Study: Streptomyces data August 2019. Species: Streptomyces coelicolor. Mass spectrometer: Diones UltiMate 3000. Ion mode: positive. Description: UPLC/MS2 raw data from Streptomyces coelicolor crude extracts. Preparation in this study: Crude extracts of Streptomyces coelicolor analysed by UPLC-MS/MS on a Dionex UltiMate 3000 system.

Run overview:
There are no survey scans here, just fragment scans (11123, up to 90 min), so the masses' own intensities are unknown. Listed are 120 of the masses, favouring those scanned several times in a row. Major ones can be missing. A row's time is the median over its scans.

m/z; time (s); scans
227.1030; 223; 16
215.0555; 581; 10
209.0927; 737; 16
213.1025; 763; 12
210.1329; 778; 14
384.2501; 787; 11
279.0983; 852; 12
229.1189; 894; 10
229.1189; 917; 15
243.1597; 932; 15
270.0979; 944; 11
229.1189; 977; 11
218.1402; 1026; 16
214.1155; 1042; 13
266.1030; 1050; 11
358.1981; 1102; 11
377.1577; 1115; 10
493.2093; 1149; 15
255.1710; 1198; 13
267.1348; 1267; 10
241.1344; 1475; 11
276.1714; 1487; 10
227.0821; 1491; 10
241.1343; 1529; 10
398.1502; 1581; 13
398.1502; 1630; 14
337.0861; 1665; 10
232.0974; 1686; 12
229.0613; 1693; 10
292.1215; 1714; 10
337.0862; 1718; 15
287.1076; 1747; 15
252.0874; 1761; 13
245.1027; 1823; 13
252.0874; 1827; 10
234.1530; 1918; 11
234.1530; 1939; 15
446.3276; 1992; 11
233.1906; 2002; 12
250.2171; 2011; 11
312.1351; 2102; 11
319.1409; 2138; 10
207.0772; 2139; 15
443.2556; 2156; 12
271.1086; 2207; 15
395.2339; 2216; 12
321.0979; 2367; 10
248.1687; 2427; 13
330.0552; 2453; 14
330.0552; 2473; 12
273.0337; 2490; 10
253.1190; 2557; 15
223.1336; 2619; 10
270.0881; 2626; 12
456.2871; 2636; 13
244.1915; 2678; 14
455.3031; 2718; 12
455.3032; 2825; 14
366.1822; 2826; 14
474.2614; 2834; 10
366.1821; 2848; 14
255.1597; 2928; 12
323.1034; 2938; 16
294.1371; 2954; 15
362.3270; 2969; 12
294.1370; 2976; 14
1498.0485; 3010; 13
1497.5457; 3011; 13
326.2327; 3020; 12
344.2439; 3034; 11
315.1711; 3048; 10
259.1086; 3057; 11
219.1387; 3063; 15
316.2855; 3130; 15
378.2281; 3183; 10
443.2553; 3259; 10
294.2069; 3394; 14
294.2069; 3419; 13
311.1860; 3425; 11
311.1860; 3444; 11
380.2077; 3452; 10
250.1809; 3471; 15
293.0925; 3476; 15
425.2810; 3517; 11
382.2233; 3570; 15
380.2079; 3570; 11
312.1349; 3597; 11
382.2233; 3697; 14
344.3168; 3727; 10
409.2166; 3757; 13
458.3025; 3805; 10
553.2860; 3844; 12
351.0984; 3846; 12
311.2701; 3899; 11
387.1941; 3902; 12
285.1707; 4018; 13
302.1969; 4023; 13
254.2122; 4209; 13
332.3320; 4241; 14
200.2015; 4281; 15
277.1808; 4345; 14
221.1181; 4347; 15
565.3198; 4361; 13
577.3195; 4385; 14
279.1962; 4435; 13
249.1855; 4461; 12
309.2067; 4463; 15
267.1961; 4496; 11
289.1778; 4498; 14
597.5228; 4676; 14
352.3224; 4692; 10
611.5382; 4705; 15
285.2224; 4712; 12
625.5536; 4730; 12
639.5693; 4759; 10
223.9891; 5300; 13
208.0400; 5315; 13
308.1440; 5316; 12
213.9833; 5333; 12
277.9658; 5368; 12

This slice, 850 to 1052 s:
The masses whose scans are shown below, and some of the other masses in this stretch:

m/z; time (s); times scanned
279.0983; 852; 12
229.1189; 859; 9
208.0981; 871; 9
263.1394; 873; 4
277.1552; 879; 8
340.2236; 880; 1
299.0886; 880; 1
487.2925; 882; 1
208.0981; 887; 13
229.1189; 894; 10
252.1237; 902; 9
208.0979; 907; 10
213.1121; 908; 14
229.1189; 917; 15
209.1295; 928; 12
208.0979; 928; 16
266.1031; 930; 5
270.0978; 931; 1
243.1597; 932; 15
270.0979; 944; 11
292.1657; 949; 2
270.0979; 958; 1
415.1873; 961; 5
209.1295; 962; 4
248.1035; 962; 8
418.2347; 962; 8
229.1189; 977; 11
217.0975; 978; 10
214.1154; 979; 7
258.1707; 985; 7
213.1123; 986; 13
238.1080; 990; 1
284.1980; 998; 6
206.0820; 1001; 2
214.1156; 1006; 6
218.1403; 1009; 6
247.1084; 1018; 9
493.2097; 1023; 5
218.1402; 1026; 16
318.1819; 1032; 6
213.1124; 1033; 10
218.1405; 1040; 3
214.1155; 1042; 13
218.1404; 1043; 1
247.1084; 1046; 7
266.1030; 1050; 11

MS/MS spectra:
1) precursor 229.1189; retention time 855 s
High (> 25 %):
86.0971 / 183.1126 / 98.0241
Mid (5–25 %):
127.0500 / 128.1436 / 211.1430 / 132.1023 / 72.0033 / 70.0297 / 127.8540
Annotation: C10H17N2O4+; most likely C10H16N2O4 as [M+H]+. No structure assigned. Confidence 0.98. Likely class: Carboxylic acids and derivatives.
Structure candidates for C10H16N2O4 [M+H]+, most likely first: 16% CC(C)CC(NC(=O)C=CC(N)=O)C(=O)O (in silico); 5% CCC(C)C(NC(=O)C=CC(N)=O)C(=O)O (in silico); 79% none of these
Assigned peaks: 183.1126 = C9H15N2O2+ (loss of CH2O2); 132.1023 = C6H14NO2+ (loss of C4H3NO2); 127.0500 = C5H7N2O2+; 98.0241 = C4H4NO2+; 86.0971 = C5H12N+; 70.0297 = C3H4NO+

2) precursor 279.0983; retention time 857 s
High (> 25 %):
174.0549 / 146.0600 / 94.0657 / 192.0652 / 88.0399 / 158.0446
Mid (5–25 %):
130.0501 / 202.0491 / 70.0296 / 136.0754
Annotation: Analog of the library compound (CC(=O)NC(CC(=O)c1ccccc1N)C(=O)O); mass difference +27.9949, +CO. That gives C13H14N2O5 ([M+H]+). Treat the relationship as a lead only.
Assigned peaks: 202.0491 = C11H8NO3+ (loss of C2H7NO2); 192.0652 = C10H10NO3+ (loss of C3H5NO2); 174.0549 = C10H8NO2+; 158.0446 = C6H8NO4+; 146.0600 = C9H8NO+; 136.0754 = C8H10NO+; 130.0501 = C5H8NO3+; 94.0657 = C6H8N+; 88.0399 = C3H6NO2+; 70.0296 = C3H4NO+

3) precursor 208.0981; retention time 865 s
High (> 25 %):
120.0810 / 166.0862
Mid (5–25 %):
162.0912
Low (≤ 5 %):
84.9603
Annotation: [M+H]+, C11H13NO3, CC(=O)NC(Cc1ccccc1)C(=O)O, N-acetylphenylalanine [level 2] Regioisomers cannot be ruled out by MS2. (Organic acids and derivatives > Carboxylic acids and derivatives).
Assigned peaks: 166.0862 = C9H12NO2+ (loss of C2H2O); 162.0912 = C10H12NO+ (loss of CH2O2); 120.0810 = C8H10N+ phenylalanine immonium

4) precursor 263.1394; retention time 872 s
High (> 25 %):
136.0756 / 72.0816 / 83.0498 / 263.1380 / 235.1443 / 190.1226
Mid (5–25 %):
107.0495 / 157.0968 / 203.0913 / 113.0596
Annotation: C14H19N2O3+; most likely C14H18N2O3 as [M+H]+. No structure assigned. Confidence 0.92. Likely class: Carboxylic acids and derivatives.
Assigned peaks: 263.1380 = precursor; 235.1443 = C13H19N2O2+ (loss of CO); 190.1226 = C12H16NO+ (loss of C2H3NO2); 157.0968 = C7H13N2O2+; 136.0756 = C8H10NO+; 113.0596 = C6H9O2+; 107.0495 = C7H7O+; 83.0498 = C5H7O+; 72.0816 = C4H10N+

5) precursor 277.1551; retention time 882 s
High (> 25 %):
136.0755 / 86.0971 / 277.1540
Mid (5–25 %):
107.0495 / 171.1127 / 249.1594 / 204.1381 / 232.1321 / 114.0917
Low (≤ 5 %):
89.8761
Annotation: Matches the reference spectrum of Cyclo(Tyr-Leu). Formula C15H20N2O3, ion [M+H]+, structure CC(C)CC1NC(=O)C(Cc2ccc(O)cc2)NC1=O. No standard was run, so an isomer is possible. Class: Organic acids and derivatives > Carboxylic acids and derivatives.
Assigned peaks: 277.1540 = precursor; 249.1594 = C14H21N2O2+ (loss of CO); 171.1127 = C8H15N2O2+; 136.0755 = C8H10NO+; 107.0495 = C7H7O+; 86.0971 = C5H12N+

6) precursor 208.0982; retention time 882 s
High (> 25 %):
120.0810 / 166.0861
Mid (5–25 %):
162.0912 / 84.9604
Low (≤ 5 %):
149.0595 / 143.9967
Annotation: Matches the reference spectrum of N-acetylphenylalanine. Formula C11H13NO3, ion [M+H]+, structure CC(=O)NC(Cc1ccccc1)C(=O)O. Isomers are not excluded. (Carboxylic acids and derivatives).
Assigned peaks: 166.0861 = C9H12NO2+ (loss of C2H2O); 162.0912 = C10H12NO+ (loss of CH2O2); 149.0595 = C9H9O2+ (loss of C2H5NO); 120.0810 = C8H10N+ phenylalanine immonium

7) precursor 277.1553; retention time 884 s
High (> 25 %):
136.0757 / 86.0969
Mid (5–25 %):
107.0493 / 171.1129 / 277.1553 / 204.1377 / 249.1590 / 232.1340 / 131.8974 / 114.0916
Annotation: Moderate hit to Cyclo(Tyr-Leu), CC(C)CC1NC(=O)C(Cc2ccc(O)cc2)NC1=O; C15H20N2O3 as [M+H]+. The formula is firmer than the structure. Belongs to Organic acids and derivatives > Carboxylic acids and derivatives.
Assigned peaks: 277.1553 = precursor; 232.1340 = C14H18NO2+ (loss of CH3NO); 171.1129 = C8H15N2O2+; 136.0757 = C8H10NO+; 107.0493 = C7H7O+; 86.0969 = C5H12N+

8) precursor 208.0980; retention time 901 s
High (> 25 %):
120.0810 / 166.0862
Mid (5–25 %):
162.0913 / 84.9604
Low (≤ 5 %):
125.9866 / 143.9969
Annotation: C11H13NO3, seen as [M+H]+. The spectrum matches N-acetylphenylalanine, CC(=O)NC(Cc1ccccc1)C(=O)O (MSI level 2). Belongs to Carboxylic acids and derivatives.
Assigned peaks: 166.0862 = C9H12NO2+ (loss of C2H2O); 162.0913 = C10H12NO+ (loss of CH2O2); 120.0810 = C8H10N+ phenylalanine immonium

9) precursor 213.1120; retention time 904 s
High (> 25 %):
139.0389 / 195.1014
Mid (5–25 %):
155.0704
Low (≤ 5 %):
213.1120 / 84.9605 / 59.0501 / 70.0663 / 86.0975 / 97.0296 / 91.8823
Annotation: C11H17O4+; most likely C11H16O4 as [M+H]+. No structure assigned. Confidence 0.80.
Assigned peaks: 213.1120 = precursor; 195.1014 = C11H15O3+ (loss of H2O); 155.0704 = C8H11O3+ (loss of C3H6O); 139.0389 = C7H7O3+ (loss of C4H10O)

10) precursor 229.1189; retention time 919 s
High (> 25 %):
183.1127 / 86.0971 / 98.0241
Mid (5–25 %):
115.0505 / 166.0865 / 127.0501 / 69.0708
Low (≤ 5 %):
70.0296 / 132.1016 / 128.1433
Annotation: C10H17N2O4+; most likely C10H16N2O4 as [M+H]+. No structure assigned. Confidence 0.99. Likely class: Carboxylic acids and derivatives.
Structure candidates for C10H16N2O4 [M+H]+, most likely first: 16% CC(C)CC(NC(=O)C=CC(N)=O)C(=O)O (in silico); 5% CCC(C)C(NC(=O)C=CC(N)=O)C(=O)O (in silico); 79% none of these
Assigned peaks: 183.1127 = C9H15N2O2+ (loss of CH2O2); 166.0865 = C9H12NO2+ (loss of CH5NO2); 127.0501 = C5H7N2O2+; 115.0505 = C4H7N2O2+; 98.0241 = C4H4NO2+; 86.0971 = C5H12N+; 69.0708 = C5H9+

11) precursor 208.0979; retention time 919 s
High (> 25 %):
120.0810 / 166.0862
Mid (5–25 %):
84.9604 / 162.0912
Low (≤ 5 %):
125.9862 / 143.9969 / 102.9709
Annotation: N-acetylphenylalanine, C11H13NO3, [M+H]+, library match (level 2). SMILES CC(=O)NC(Cc1ccccc1)C(=O)O. (Organic acids and derivatives / Carboxylic acids and derivatives).
Assigned peaks: 166.0862 = C9H12NO2+ (loss of C2H2O); 162.0912 = C10H12NO+ (loss of CH2O2); 120.0810 = C8H10N+ phenylalanine immonium

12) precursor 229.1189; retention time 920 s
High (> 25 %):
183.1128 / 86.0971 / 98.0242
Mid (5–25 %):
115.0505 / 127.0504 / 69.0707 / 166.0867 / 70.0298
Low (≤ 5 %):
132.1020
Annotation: C10H17N2O4+; most likely C10H16N2O4 as [M+H]+. No structure assigned. Confidence 0.99. Likely class: Carboxylic acids and derivatives.
Structure candidates for C10H16N2O4 [M+H]+, most likely first: 16% CC(C)CC(NC(=O)C=CC(N)=O)C(=O)O (in silico); 5% CCC(C)C(NC(=O)C=CC(N)=O)C(=O)O (in silico); 79% none of these
Assigned peaks: 183.1128 = C9H15N2O2+ (loss of CH2O2); 166.0867 = C9H12NO2+ (loss of CH5NO2); 127.0504 = C5H7N2O2+; 115.0505 = C4H7N2O2+; 98.0242 = C4H4NO2+; 86.0971 = C5H12N+; 69.0707 = C5H9+

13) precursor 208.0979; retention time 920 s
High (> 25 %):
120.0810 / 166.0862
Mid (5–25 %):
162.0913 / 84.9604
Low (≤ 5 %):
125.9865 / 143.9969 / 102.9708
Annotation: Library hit: N-acetylphenylalanine; C11H13NO3; [M+H]+; CC(=O)NC(Cc1ccccc1)C(=O)O. Stereochemistry is not determined. Class: Organic acids and derivatives > Carboxylic acids and derivatives.
Assigned peaks: 166.0862 = C9H12NO2+ (loss of C2H2O); 162.0913 = C10H12NO+ (loss of CH2O2); 120.0810 = C8H10N+ phenylalanine immonium

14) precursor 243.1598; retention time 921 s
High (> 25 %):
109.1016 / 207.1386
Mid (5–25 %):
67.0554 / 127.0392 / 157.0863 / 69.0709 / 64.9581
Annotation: C13H23O4+; most likely C13H22O4 as [M+H]+. No structure assigned. Confidence 0.94.
Assigned peaks: 207.1386 = C13H19O2+ (loss of 2 H2O); 157.0863 = C8H13O3+ (loss of C5H10O); 127.0392 = C6H7O3+; 109.1016 = C8H13+; 69.0709 = C5H9+

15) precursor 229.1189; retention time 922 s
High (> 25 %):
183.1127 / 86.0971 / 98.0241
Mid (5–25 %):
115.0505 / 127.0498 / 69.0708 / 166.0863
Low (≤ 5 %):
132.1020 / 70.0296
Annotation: C10H17N2O4+; most likely C10H16N2O4 as [M+H]+. No structure assigned. Confidence 0.99. Likely class: Carboxylic acids and derivatives.
Structure candidates for C10H16N2O4 [M+H]+, most likely first: 16% CC(C)CC(NC(=O)C=CC(N)=O)C(=O)O (in silico); 5% CCC(C)C(NC(=O)C=CC(N)=O)C(=O)O (in silico); 79% none of these
Assigned peaks: 183.1127 = C9H15N2O2+ (loss of CH2O2); 166.0863 = C9H12NO2+ (loss of CH5NO2); 127.0498 = C5H7N2O2+; 115.0505 = C4H7N2O2+; 98.0241 = C4H4NO2+; 86.0971 = C5H12N+; 69.0708 = C5H9+

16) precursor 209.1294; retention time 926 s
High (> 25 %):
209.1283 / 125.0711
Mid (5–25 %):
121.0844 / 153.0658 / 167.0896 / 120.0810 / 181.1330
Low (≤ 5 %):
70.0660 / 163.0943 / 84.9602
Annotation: Ion formula probably C11H17N2O2+. Confidence 0.63.
Assigned peaks: 209.1283 = precursor; 181.1330 = C10H17N2O+ (loss of CO); 153.0658 = C7H9N2O2+ (loss of C4H8); 125.0711 = C6H9N2O+ (loss of C5H8O); 120.0810 = C8H10N+ (loss of C3H7NO2); 70.0660 = C4H8N+

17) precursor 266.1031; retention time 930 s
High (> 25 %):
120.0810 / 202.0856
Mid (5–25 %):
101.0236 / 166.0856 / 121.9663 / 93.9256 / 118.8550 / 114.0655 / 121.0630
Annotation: Tentatively N-succinyl-phenylalanine, O=C(O)CCC(=O)NC(Cc1ccccc1)C(=O)O (C13H15NO5, [M+H]+). Confidence 0.61. Likely class: Carboxylic acids and derivatives.
Structure candidates for C13H15NO5 [M+H]+, most likely first: 61% N-succinyl-phenylalanine, O=C(O)CCC(=O)NC(Cc1ccccc1)C(=O)O; 39% none of these
Assigned peaks: 202.0856 = C12H12NO2+ (loss of CH2O2 + H2O); 166.0856 = C9H12NO2+; 120.0810 = C8H10N+; 101.0236 = C4H5O3+

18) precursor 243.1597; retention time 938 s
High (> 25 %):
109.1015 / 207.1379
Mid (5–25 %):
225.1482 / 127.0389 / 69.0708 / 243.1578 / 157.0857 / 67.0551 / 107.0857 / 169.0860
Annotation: C13H23O4+; most likely C13H22O4 as [M+H]+. No structure assigned. Confidence 0.92.
Assigned peaks: 243.1578 = precursor; 225.1482 = C13H21O3+ (loss of H2O); 207.1379 = C13H19O2+ (loss of 2 H2O); 169.0860 = C9H13O3+ (loss of C4H10O); 157.0857 = C8H13O3+ (loss of C5H10O); 127.0389 = C6H7O3+; 109.1015 = C8H13+; 107.0857 = C8H11+; 69.0708 = C5H9+; 67.0551 = C5H7+

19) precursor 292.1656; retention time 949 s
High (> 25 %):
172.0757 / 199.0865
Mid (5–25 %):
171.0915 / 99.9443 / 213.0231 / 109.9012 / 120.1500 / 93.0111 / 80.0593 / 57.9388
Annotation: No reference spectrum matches. Ranked ion formulas (unconfirmed): C15H22N3O3+ 0.09. Low-mass fragments fit 171.0915 C11H11N2+.

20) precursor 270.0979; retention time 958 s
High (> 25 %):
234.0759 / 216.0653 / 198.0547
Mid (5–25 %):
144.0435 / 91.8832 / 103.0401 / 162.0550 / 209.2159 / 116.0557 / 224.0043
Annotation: C12H16NO6+; most likely C12H15NO6 as [M+H]+. No structure assigned. Confidence 0.99. Likely class: Benzene and substituted derivatives.
Structure candidates for C12H15NO6 [M+H]+, most likely first: 48% 2-(2,3,4,5-tetrahydroxypent-1-enylamino)benzoic acid, O=C(O)c1ccccc1NC=C(O)C(O)C(O)CO; 13% 2-[(2,3,4-trihydroxyoxolan-2-yl)methylamino]benzoic acid, O=C(O)c1ccccc1NCC1(O)OCC(O)C1O; 6% Nc1c(C(=O)O)cccc1C1OC(CO)C(O)C1O; 4% O=C(O)c1ccccc1NC1OC(CO)C(O)C1O; 4% 2-[(3,4,5-trihydroxyoxan-2-yl)amino]benzoic acid, O=C(O)c1ccccc1NC1OCC(O)C(O)C1O; 25% none of these
Assigned peaks: 234.0759 = C12H12NO4+ (loss of 2 H2O); 216.0653 = C12H10NO3+ (loss of 3 H2O); 198.0547 = C12H8NO2+; 162.0550 = C9H8NO2+

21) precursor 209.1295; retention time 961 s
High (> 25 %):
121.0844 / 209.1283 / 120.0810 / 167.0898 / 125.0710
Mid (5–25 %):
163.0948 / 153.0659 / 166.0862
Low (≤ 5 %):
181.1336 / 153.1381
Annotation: Ion formula probably C11H17N2O2+. Some main peaks are unassigned, so the spectrum may be mixed.

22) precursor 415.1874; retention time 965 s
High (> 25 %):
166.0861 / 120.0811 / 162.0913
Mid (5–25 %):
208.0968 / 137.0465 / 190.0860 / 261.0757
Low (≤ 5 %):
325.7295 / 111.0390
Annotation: The ion is C22H27N2O6+. Confidence 0.98. Likely class: Carboxylic acids and derivatives.
Assigned peaks: 261.0757 = C14H13O5+; 208.0968 = C11H14NO3+; 190.0860 = C11H12NO2+; 166.0861 = C9H12NO2+; 162.0913 = C10H12NO+; 137.0465 = C7H7NO2+•; 120.0811 = C8H10N+

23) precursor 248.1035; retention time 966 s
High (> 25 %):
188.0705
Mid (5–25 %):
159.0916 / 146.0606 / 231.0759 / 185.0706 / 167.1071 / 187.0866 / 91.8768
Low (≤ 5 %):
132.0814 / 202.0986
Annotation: C12H13N3O3, [M+H]+, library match (level 2). SMILES NC(=O)NC(Cc1c[nH]c2ccccc12)C(=O)O.
Assigned peaks: 231.0759 = C12H11N2O3+ (loss of NH3); 202.0986 = C11H12N3O+ (loss of CH2O2); 188.0705 = C11H10NO2+ (loss of CH4N2O); 187.0866 = C11H11N2O+ (loss of CH3NO2); 185.0706 = C11H9N2O+ (loss of CH5NO2); 159.0916 = C10H11N2+ tryptophan immonium; 146.0606 = C9H8NO+; 132.0814 = C9H10N+

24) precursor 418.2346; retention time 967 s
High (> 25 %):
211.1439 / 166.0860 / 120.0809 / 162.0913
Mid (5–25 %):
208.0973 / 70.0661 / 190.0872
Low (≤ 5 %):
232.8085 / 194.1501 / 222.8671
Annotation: C22H32N3O5+; most likely C22H31N3O5 as [M+H]+. No structure assigned. Confidence 0.85.
Assigned peaks: 211.1439 = C11H19N2O2+; 208.0973 = C11H14NO3+; 194.1501 = C7H20N3O3+; 190.0872 = C11H12NO2+; 166.0860 = C9H12NO2+; 162.0913 = C10H12NO+; 120.0809 = C8H10N+; 70.0661 = C4H8N+

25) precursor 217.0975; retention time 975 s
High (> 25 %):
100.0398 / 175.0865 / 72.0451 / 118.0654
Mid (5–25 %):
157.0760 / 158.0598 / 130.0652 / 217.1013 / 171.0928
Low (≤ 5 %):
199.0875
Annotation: Tentatively N-Acetyl-beta-oxotryptamine, CC(=O)NCC(=O)c1c[nH]c2ccccc12 (C12H12N2O2, [M+H]+). Confidence 0.69. Likely class: Indoles and derivatives.
Structure candidates for C12H12N2O2 [M+H]+, most likely first: 69% N-Acetyl-beta-oxotryptamine, CC(=O)NCC(=O)c1c[nH]c2ccccc12; 4% N-[(1S)-1-(1H-indol-3-yl)-2-oxoethyl]acetamide, CC(=O)NC(C=O)c1c[nH]c2ccccc12; 27% none of these
Assigned peaks: 175.0865 = C10H11N2O+ (loss of C2H2O); 171.0928 = C11H11N2+ (loss of CH2O2); 158.0598 = C10H8NO+ (loss of C2H5NO); 157.0760 = C10H9N2+ (loss of C2H4O2); 130.0652 = C9H8N+ (loss of C3H5NO2); 118.0654 = C8H8N+ (loss of C4H5NO2); 100.0398 = C4H6NO2+; 72.0451 = C3H6NO+

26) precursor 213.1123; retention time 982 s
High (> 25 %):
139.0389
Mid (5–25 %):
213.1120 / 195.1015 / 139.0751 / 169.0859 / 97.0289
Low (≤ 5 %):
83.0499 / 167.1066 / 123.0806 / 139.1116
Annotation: The ion is C11H17O4+. Confidence 0.97.
Assigned peaks: 213.1120 = precursor; 195.1015 = C11H15O3+ (loss of H2O); 169.0859 = C9H13O3+ (loss of C2H4O); 167.1066 = C10H15O2+ (loss of CH2O2); 139.0751 = C8H11O2+ (loss of C3H6O2); 139.0389 = C7H7O3+ (loss of C4H10O); 97.0289 = C5H5O2+; 83.0499 = C5H7O+

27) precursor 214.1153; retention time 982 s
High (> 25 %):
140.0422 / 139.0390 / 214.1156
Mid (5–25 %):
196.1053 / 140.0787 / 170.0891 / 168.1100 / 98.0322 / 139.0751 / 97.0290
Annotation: The ion is C11H17O4+. The selected precursor is its M+1 isotope peak.

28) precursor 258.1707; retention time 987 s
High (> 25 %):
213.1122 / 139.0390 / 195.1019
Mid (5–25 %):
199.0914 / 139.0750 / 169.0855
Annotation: C13H24NO4+; most likely C13H20O4 as [M+NH4]+. No structure assigned. Confidence 0.72.
Assigned peaks: 213.1122 = C11H17O4+ (loss of C2H7N); 195.1019 = C11H15O3+; 169.0855 = C9H13O3+ (loss of C4H11NO); 139.0750 = C8H11O2+; 139.0390 = C7H7O3+

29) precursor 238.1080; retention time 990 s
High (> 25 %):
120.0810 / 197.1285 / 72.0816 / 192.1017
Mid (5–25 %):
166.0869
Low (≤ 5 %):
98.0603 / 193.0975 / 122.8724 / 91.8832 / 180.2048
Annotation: [M+H]+ of C12H15NO4; a weak lead is N-lactoyl-phenylalanine, CC(O)C(=O)NC(Cc1ccccc1)C(=O)O or something close to it. Confidence 0.50. Likely class: Carboxylic acids and derivatives.
Structure candidates for C12H15NO4 [M+H]+, most likely first: 17% N-lactoyl-phenylalanine, CC(O)C(=O)NC(Cc1ccccc1)C(=O)O; 4% 3-hydroxypropionyl phenylalanine, O=C(CCO)NC(Cc1ccccc1)C(=O)O; 79% none of these
Assigned peaks: 192.1017 = C11H14NO2+ (loss of CH2O2); 166.0869 = C9H12NO2+ (loss of C3H4O2); 120.0810 = C8H10N+; 98.0603 = C5H8NO+; 72.0816 = C4H10N+

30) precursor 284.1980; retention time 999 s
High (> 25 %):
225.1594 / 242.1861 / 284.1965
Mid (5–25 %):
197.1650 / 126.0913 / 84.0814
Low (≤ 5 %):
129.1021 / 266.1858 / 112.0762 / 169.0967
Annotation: C14H26N3O3+; most likely C14H25N3O3 as [M+H]+. No structure assigned. Confidence 0.73.
Structure candidates for C14H25N3O3 [M+H]+, most likely first: 13% CC(=O)NCCCCC1NC(=O)C(CC(C)C)NC1=O (in silico); 87% none of these
Assigned peaks: 284.1965 = precursor; 242.1861 = C12H24N3O2+ (loss of C2H2O); 225.1594 = C12H21N2O2+ (loss of C2H5NO); 197.1650 = C11H21N2O+ (loss of C3H5NO2); 126.0913 = C7H12NO+; 84.0814 = C5H10N+

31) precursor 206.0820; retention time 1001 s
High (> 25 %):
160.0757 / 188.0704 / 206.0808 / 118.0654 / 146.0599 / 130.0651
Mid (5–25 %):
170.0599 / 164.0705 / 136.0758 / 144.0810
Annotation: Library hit: Indolelactic acid; C11H11NO3; [M+H]+; O=C(O)C(O)Cc1c[nH]c2ccccc12. Compound class: Indoles and derivatives.
Assigned peaks: 206.0808 = precursor; 188.0704 = C11H10NO2+ (loss of H2O); 170.0599 = C11H8NO+ (loss of 2 H2O); 160.0757 = C10H10NO+ (loss of CH2O2); 146.0599 = C9H8NO+ (loss of C2H4O2); 144.0810 = C10H10N+ (loss of CH2O3); 130.0651 = C9H8N+ indolylmethyl (quinolinium); 118.0654 = C8H8N+ (loss of C3H4O3)

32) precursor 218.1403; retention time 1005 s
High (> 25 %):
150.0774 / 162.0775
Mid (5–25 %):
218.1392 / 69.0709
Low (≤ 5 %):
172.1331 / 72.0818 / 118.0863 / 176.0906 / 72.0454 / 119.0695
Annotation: C11H16N5+; most likely C11H15N5 as [M+H]+. No structure assigned. This scan alone may not settle the call. Confidence 0.88.
Structure candidates for C11H15N5 [M+H]+, most likely first: 31% 9-methyl-N-(3-methylbut-2-enyl)purin-6-amine, CC(C)=CCNc1ncnc2c1ncn2C; 14% CC(C)=CCNc1ncnc2c1cnn2C; 3% N-methyl-N-(3-methylbut-2-enyl)-7H-purin-6-amine, CC(C)=CCN(C)c1ncnc2nc[nH]c12; 52% none of these
Assigned peaks: 218.1392 = precursor; 162.0775 = C7H8N5+ (loss of C4H8); 150.0774 = C6H8N5+ (loss of C5H8); 72.0818 = C4H10N+; 69.0709 = C5H9+

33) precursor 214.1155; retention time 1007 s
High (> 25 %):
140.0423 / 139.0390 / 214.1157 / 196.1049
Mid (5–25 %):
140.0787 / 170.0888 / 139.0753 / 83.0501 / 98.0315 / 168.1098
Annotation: Ion formula probably C11H17O4+. The selected precursor is its M+1 isotope peak.

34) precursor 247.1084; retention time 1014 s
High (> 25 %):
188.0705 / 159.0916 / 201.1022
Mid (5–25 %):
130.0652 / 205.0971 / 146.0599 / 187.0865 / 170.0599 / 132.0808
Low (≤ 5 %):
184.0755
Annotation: Neutral formula C13H14N2O3 ([M+H]+); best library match N-Acetyltryptophan, SMILES CC(O)=NC(Cc1c[nH]c2ccccc12)C(=O)O. Belongs to Carboxylic acids and derivatives.
Assigned peaks: 205.0971 = C11H13N2O2+ (loss of C2H2O); 201.1022 = C12H13N2O+ (loss of CH2O2); 188.0705 = C11H10NO2+ (loss of C2H5NO); 187.0865 = C11H11N2O+ (loss of C2H4O2); 184.0755 = C12H10NO+ (loss of CH5NO2); 170.0599 = C11H8NO+ (loss of C2H7NO2); 159.0916 = C10H11N2+ tryptophan immonium; 146.0599 = C9H8NO+; 132.0808 = C9H10N+; 130.0652 = C9H8N+ indolylmethyl (quinolinium)

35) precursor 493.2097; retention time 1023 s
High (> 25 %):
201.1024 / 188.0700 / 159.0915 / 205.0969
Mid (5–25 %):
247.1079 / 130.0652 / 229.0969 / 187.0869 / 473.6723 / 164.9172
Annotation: The ion is C26H29N4O6+. Confidence 0.98. Likely class: Carboxylic acids and derivatives.
Assigned peaks: 247.1079 = C13H15N2O3+; 229.0969 = C13H13N2O2+; 205.0969 = C11H13N2O2+; 201.1024 = C12H13N2O+; 188.0700 = C11H10NO2+; 187.0869 = C11H11N2O+; 159.0915 = C10H11N2+; 130.0652 = C9H8N+

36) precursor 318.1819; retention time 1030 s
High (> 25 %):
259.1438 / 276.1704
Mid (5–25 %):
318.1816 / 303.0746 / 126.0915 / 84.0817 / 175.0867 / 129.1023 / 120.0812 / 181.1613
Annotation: C17H24N3O3+; most likely C17H23N3O3 as [M+H]+. No structure assigned. Confidence 0.95. Likely class: Carboxylic acids and derivatives.
Structure candidates for C17H23N3O3 [M+H]+, most likely first: 17% CC(=O)NCCCCC1NC(=O)C(Cc2ccccc2)NC1=O (in silico); 83% none of these
Assigned peaks: 318.1816 = precursor; 276.1704 = C15H22N3O2+ (loss of C2H2O); 259.1438 = C15H19N2O2+ (loss of C2H5NO); 175.0867 = C10H11N2O+; 129.1023 = C6H13N2O+; 126.0915 = C7H12NO+; 120.0812 = C8H10N+; 84.0817 = C5H10N+

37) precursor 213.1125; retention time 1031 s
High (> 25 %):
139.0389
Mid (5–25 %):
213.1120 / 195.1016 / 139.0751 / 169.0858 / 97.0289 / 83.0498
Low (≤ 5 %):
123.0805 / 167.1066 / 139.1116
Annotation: C11H17O4+; most likely C11H16O4 as [M+H]+. No structure assigned. Confidence 0.97.
Structure candidates for C11H16O4 [M+H]+, most likely first: 22% Germicidin O, Cc1c(C(C)C(C)O)oc(=O)c(C)c1O; 17% Germicidin N, CCc1c(O)cc(C(C)C(C)O)oc1=O; 61% none of these
Assigned peaks: 213.1120 = precursor; 195.1016 = C11H15O3+ (loss of H2O); 169.0858 = C9H13O3+ (loss of C2H4O); 139.0751 = C8H11O2+ (loss of C3H6O2); 139.0389 = C7H7O3+ (loss of C4H10O); 123.0805 = C8H11O+ (loss of C3H6O3); 97.0289 = C5H5O2+; 83.0498 = C5H7O+

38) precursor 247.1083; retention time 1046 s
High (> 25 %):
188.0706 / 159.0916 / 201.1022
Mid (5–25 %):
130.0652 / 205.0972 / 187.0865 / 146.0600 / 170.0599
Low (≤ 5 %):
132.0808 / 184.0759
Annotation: Level 2: N-Acetyltryptophan | C13H14N2O3 | [M+H]+ | CC(O)=NC(Cc1c[nH]c2ccccc12)C(=O)O. Compound class: Organic acids and derivatives / Carboxylic acids and derivatives.
Assigned peaks: 205.0972 = C11H13N2O2+ (loss of C2H2O); 201.1022 = C12H13N2O+ (loss of CH2O2); 188.0706 = C11H10NO2+ (loss of C2H5NO); 187.0865 = C11H11N2O+ (loss of C2H4O2); 184.0759 = C12H10NO+ (loss of CH5NO2); 170.0599 = C11H8NO+ (loss of C2H7NO2); 159.0916 = C10H11N2+ tryptophan immonium; 146.0600 = C9H8NO+; 132.0808 = C9H10N+; 130.0652 = C9H8N+ indolylmethyl (quinolinium)

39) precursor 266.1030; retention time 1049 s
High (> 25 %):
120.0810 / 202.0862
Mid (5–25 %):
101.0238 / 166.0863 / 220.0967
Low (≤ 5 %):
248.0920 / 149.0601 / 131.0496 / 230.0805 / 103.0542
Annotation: Likely N-succinyl-phenylalanine, O=C(O)CCC(=O)NC(Cc1ccccc1)C(=O)O (C13H15NO5, [M+H]+). Confidence 0.74. Likely class: Carboxylic acids and derivatives.
Structure candidates for C13H15NO5 [M+H]+, most likely first: 74% N-succinyl-phenylalanine, O=C(O)CCC(=O)NC(Cc1ccccc1)C(=O)O; 26% none of these
Assigned peaks: 248.0920 = C13H14NO4+ (loss of H2O); 220.0967 = C12H14NO3+ (loss of CH2O2); 202.0862 = C12H12NO2+ (loss of CH2O2 + H2O); 166.0863 = C9H12NO2+; 120.0810 = C8H10N+ phenylalanine immonium; 101.0238 = C4H5O3+

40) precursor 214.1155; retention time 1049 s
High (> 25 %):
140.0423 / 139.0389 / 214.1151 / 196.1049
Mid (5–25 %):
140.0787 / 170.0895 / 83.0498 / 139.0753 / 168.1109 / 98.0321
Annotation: Ion formula probably C11H17O4+. The selected precursor is its M+1 isotope peak.

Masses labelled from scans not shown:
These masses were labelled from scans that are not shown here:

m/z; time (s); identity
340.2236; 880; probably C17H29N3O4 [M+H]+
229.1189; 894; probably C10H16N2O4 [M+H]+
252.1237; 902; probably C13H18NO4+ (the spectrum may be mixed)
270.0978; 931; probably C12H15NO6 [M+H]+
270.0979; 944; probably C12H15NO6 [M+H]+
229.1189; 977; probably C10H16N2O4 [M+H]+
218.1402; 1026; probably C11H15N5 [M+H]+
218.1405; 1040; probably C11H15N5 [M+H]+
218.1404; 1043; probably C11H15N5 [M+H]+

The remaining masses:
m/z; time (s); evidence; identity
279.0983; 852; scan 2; probably C13H14N2O5 [M+H]+
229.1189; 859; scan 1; probably C10H16N2O4 [M+H]+
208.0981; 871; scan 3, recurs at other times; putatively N-acetylphenylalanine, C11H13NO3 [M+H]+ (perhaps background, or a peak's tail)
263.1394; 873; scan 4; probably C14H18N2O3 [M+H]+
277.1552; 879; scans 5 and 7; putatively Cyclo(Tyr-Leu) or an isomer, C15H20N2O3 [M+H]+
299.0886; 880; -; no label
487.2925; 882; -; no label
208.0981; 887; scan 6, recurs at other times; putatively N-acetylphenylalanine, C11H13NO3 [M+H]+ (perhaps background, or a peak's tail)
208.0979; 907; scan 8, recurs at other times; putatively N-acetylphenylalanine, C11H13NO3 [M+H]+ (perhaps background, or a peak's tail)
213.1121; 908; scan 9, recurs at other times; probably C11H16O4 [M+H]+ (perhaps background, or a peak's tail)
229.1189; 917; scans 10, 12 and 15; probably C10H16N2O4 [M+H]+
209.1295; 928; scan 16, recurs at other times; tentatively C11H17N2O2+ (perhaps background, or a peak's tail)
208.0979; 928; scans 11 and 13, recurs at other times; putatively N-acetylphenylalanine, C11H13NO3 [M+H]+ (perhaps background, or a peak's tail)
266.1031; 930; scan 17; tentatively N-succinyl-phenylalanine, C13H15NO5 [M+H]+
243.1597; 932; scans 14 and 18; probably C13H22O4 [M+H]+
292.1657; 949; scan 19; no label
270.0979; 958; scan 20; probably C12H15NO6 [M+H]+
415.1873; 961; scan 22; C22H27N2O6+
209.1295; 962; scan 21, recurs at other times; tentatively C11H17N2O2+ (the spectrum may be mixed) (perhaps background, or a peak's tail)
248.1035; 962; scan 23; putatively NC(=O)NC(Cc1c[nH]c2ccccc12)C(=O)O, C12H13N3O3 [M+H]+
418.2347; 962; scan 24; probably C22H31N3O5 [M+H]+
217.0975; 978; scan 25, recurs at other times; tentatively N-Acetyl-beta-oxotryptamine, C12H12N2O2 [M+H]+ (perhaps background, or a peak's tail)
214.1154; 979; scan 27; perhaps an isotope peak of C11H17O4+
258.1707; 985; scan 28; probably C13H20O4 [M+NH4]+
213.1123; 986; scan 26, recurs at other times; C11H17O4+ (perhaps background, or a peak's tail)
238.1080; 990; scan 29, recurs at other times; tentatively N-lactoyl-phenylalanine or an isomer, C12H15NO4 [M+H]+ (perhaps background, or a peak's tail)
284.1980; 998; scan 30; probably C14H25N3O3 [M+H]+
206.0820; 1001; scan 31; putatively Indolelactic acid, C11H11NO3 [M+H]+
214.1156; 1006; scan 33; perhaps an isotope peak of C11H17O4+
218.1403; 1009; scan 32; probably C11H15N5 [M+H]+
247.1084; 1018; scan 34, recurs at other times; putatively N-Acetyltryptophan, C13H14N2O3 [M+H]+ (perhaps background, or a peak's tail)
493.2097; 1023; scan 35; C26H29N4O6+
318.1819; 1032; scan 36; probably C17H23N3O3 [M+H]+
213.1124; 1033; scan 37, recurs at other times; probably C11H16O4 [M+H]+ (perhaps background, or a peak's tail)
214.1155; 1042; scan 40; perhaps an isotope peak of C11H17O4+
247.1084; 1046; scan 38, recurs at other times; putatively N-Acetyltryptophan, C13H14N2O3 [M+H]+ (perhaps background, or a peak's tail)
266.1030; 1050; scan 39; likely N-succinyl-phenylalanine, C13H15NO5 [M+H]+